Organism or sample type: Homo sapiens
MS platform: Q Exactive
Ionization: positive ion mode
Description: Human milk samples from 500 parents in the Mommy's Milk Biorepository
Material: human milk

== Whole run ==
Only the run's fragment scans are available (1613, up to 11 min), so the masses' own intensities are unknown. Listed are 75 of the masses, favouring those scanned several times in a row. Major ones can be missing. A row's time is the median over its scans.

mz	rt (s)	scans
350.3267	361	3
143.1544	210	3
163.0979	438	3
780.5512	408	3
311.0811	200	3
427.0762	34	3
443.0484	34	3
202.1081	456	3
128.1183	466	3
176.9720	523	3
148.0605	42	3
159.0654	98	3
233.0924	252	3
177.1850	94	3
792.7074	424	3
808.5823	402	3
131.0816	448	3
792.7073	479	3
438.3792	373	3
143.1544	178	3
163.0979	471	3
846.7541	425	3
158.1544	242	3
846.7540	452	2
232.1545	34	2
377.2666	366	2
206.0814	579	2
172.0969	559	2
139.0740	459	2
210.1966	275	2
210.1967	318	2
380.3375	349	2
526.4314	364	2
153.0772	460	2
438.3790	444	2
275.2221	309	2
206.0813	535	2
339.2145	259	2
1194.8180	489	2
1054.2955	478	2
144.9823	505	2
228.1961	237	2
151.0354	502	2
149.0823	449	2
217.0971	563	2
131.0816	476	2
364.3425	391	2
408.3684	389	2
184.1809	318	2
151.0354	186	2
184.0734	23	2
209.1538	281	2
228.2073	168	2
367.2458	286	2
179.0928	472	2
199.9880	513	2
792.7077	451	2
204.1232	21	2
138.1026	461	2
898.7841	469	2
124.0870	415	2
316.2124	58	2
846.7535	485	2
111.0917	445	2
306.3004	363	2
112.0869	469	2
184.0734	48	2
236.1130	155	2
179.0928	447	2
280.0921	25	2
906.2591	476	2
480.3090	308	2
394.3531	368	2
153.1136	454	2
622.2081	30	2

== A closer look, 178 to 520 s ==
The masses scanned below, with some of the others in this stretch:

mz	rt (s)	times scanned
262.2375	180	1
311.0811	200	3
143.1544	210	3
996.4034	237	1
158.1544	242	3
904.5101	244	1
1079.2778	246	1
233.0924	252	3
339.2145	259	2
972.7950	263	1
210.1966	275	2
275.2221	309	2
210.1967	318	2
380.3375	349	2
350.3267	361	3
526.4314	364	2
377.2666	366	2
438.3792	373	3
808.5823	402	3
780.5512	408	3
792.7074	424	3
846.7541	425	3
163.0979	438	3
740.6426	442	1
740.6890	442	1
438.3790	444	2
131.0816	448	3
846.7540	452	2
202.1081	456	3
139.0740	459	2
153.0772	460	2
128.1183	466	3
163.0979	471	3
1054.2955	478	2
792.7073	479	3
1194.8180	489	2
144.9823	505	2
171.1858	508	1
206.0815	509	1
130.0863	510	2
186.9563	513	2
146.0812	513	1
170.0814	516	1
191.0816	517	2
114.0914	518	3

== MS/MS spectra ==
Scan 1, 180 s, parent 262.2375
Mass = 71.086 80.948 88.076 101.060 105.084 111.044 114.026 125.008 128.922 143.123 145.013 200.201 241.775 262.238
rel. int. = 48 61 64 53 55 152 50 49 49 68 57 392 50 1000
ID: Best ion formula, uncertain: C14H32NO3+. This scan alone may not settle the call.

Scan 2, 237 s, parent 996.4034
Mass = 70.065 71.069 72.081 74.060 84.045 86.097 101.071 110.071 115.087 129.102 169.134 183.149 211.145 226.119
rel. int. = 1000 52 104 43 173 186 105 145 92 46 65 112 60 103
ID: Low-mass fragments fit 169.134 C9H17N2O+, 115.087 C5H11N2O+, 110.071 C5H8N3+, 101.071 C4H9N2O+, 86.097 C5H12N+, 84.045 C4H6NO+, 72.081 C4H10N+, 70.065 C4H8N+. Possible markers: 86.097 (leucine or isoleucine immonium), 84.045 (glutamate or glutamine fragment), 70.065 (proline immonium). No confident formula. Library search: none.

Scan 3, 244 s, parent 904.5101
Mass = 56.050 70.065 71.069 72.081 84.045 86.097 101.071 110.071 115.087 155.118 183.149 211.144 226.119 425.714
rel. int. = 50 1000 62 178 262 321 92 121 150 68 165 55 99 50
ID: Low-mass fragments fit 155.118 C8H15N2O+, 115.087 C5H11N2O+, 110.071 C5H8N3+, 101.071 C4H9N2O+, 86.097 C5H12N+, 84.045 C4H6NO+, 72.081 C4H10N+, 70.065 C4H8N+, 56.050 C3H6N+. Possible markers: 86.097 (leucine or isoleucine immonium), 84.045 (glutamate or glutamine fragment), 70.065 (proline immonium). No confident formula. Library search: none.

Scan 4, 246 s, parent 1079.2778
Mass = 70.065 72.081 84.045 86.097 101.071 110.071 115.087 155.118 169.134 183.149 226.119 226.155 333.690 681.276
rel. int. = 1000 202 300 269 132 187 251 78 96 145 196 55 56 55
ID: Low-mass fragments fit 169.134 C9H17N2O+, 155.118 C8H15N2O+, 115.087 C5H11N2O+, 110.071 C5H8N3+, 101.071 C4H9N2O+, 86.097 C5H12N+, 84.045 C4H6NO+, 72.081 C4H10N+, 70.065 C4H8N+. Possible markers: 110.071 (histidine immonium), 86.097 (leucine or isoleucine immonium), 84.045 (glutamate or glutamine fragment). No confident formula. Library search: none.

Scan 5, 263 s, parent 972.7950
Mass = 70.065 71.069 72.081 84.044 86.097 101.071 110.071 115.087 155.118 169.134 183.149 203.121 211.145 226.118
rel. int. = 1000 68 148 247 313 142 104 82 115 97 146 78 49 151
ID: Low-mass fragments fit 169.134 C9H17N2O+, 155.118 C8H15N2O+, 115.087 C5H11N2O+, 110.071 C5H8N3+, 101.071 C4H9N2O+, 86.097 C5H12N+, 84.044 C4H6NO+, 72.081 C4H10N+, 70.065 C4H8N+. Possible markers: 86.097 (leucine or isoleucine immonium), 84.044 (glutamate or glutamine fragment), 70.065 (proline immonium). No confident formula. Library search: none.

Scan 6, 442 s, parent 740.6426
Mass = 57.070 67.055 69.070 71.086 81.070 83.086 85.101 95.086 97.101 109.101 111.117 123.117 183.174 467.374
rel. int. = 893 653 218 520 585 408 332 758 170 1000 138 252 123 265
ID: Best ion formula, uncertain: C44H86NO7+.
Peak formulas, by exact mass:
  57.070 C4H9+
  67.055 C5H7+
  69.070 C5H9+
  71.086 C5H11+
  81.070 C6H9+
  83.086 C6H11+
  85.101 C6H13+
  95.086 C7H11+
  97.101 C7H13+
  109.101 C8H13+
  111.117 C8H15+
  123.117 C9H15+
  183.174 C12H23O+
  467.374 C28H51O5+

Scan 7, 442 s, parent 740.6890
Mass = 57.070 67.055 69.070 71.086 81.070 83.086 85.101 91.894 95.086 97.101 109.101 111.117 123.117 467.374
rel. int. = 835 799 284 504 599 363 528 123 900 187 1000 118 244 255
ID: Low-mass fragments fit 123.117 C9H15+, 111.117 C8H15+, 109.101 C8H13+, 97.101 C7H13+, 95.086 C7H11+, 85.101 C6H13+, 83.086 C6H11+, 81.070 C6H9+, 71.086 C5H11+, 69.070 C5H9+, 67.055 C5H7+. No confident formula. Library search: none.

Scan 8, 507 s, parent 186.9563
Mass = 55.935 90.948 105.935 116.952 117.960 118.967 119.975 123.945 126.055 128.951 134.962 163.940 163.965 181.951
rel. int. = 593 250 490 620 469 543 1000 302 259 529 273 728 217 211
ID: Likely inorganic or metal-containing ion. Confidence 0.80.

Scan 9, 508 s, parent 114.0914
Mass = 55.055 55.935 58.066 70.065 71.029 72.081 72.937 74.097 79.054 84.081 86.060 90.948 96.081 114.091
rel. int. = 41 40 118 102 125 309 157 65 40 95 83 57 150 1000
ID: Ion C6H12NO+, likely [M+H]+ of C6H11NO; structure open. Confidence 0.85.
Peak formulas, by exact mass:
  55.055 C4H7+ loss of C2H5NO
  58.066 C3H8N+ loss of C3H4O
  70.065 C4H8N+ loss of C2H4O
  72.081 C4H10N+ loss of C2H2O
  79.054 C6H7+ loss of H2O + NH3
  84.081 C5H10N+ loss of CH2O
  86.060 C4H8NO+ loss of C2H4
  96.081 C6H10N+ loss of H2O
  114.091 C6H12NO+ (precursor)
Possible structures for C6H11NO [M+H]+ (probability):
  3-iminohexan-2-one, CCCC(=N)C(C)=O: 0.08
  2-Acetylpyrrolidine, CC(=O)C1CCCN1: 0.05
  5-iminohexan-2-one, CC(=N)CCC(C)=O: 0.03
  other: 0.84

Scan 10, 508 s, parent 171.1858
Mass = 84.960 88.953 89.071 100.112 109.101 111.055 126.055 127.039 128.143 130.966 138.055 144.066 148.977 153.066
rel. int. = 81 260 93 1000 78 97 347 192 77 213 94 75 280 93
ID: Composition C10H23N2+; not identified further. This scan alone may not settle the call. Some main peaks are unassigned, so the spectrum may be mixed.

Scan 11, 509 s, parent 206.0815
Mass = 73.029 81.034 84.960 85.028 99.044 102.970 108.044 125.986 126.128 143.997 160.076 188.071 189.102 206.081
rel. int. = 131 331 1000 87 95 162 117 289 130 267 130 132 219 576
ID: Best ion formula, uncertain: C11H12NO3+. The call may need more than this one scan.

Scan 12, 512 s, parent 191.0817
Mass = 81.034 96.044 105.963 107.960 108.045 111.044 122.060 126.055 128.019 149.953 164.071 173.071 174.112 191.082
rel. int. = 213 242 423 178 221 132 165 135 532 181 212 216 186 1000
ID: Composition C10H11N2O2+; not identified further. This scan alone may not settle the call. Confidence 0.98.
Peak formulas, by exact mass:
  81.034 C5H5O+
  96.044 C5H6NO+ loss of C5H5NO
  108.045 C6H6NO+ loss of C4H5NO
  111.044 C6H7O2+ loss of C4H4N2
  122.060 C7H8NO+ loss of C3H3NO
  126.055 C6H8NO2+ loss of C4H3N
  164.071 C9H10NO2+ loss of HCN
  173.071 C10H9N2O+ loss of H2O
  191.082 C10H11N2O2+ (precursor)
Possible structures for C10H10N2O2 [M+H]+ (probability):
  2,5-bis(aziridin-1-yl)-1,4-benzoquinone, O=C1C=C(N2CC2)C(=O)C=C1N1CC1: 0.25
  1,4-dioxa-8,11-diazacyclotetradeca-2,5,7,9,11,13-hexaene, C1=COC=COC=CC=NC=CN=C1: 0.07
  other: 0.68

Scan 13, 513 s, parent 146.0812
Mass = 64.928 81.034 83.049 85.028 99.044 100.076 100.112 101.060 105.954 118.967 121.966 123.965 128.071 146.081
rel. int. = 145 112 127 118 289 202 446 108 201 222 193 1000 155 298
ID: Ion C6H12NO3+, likely [M+H]+ of C6H11NO3; structure open. Some main peaks are unassigned, so the spectrum may be mixed.

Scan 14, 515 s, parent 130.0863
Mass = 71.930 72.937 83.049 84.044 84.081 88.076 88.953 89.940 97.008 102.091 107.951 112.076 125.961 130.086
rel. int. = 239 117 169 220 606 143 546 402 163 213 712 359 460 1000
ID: Ion C6H12NO2+, likely [M+H]+ of C6H11NO2; structure open.

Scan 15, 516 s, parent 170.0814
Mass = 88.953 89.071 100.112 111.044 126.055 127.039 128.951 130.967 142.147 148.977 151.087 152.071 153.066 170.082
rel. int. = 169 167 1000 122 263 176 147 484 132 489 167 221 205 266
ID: Best ion formula, uncertain: C8H12NO3+. Some main peaks are unassigned, so the spectrum may be mixed.

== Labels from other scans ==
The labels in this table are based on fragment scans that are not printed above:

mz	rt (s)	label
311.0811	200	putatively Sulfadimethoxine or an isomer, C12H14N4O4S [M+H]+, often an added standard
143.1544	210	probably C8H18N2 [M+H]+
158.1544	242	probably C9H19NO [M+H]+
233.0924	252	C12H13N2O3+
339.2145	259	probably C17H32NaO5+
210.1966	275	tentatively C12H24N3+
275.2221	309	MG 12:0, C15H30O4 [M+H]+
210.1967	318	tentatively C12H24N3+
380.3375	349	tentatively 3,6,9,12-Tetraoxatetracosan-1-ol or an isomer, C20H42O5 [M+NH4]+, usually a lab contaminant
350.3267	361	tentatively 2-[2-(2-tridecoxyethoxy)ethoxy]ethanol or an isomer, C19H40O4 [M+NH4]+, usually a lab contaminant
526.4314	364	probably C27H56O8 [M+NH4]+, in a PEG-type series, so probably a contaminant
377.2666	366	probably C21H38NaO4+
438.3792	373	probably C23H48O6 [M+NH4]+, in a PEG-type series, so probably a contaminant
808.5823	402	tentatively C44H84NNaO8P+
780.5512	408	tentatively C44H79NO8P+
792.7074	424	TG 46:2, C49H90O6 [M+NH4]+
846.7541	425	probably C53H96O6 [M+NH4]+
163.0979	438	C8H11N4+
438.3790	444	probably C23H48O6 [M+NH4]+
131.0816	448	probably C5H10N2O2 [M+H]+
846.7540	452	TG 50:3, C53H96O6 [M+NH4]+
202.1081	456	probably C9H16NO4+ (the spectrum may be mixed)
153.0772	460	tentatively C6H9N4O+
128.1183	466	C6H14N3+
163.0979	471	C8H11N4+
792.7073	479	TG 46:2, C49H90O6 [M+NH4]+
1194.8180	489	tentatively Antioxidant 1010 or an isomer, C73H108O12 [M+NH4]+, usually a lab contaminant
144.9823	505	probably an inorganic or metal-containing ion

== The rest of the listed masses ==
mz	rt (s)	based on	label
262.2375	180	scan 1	tentatively C14H32NO3+
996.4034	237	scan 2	unknown
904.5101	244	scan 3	unknown
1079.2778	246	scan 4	unknown
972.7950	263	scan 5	unknown
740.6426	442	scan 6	tentatively C44H86NO7+
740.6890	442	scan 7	unknown
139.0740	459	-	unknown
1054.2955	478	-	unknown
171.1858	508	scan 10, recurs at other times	probably C10H23N2+ (the spectrum may be mixed) (perhaps background, or a peak's tail)
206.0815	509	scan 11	tentatively C11H12NO3+
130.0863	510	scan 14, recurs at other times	probably C6H11NO2 [M+H]+ (perhaps background, or a peak's tail)
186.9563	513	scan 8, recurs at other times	probably an inorganic or metal-containing ion (perhaps background, or a peak's tail)
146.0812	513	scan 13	probably C6H11NO3 [M+H]+ (the spectrum may be mixed)
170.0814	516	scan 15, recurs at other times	tentatively C8H12NO3+ (the spectrum may be mixed) (perhaps background, or a peak's tail)
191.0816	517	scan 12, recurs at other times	probably C10H11N2O2+ (perhaps background, or a peak's tail)
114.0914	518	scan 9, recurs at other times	probably C6H11NO [M+H]+ (perhaps background, or a peak's tail)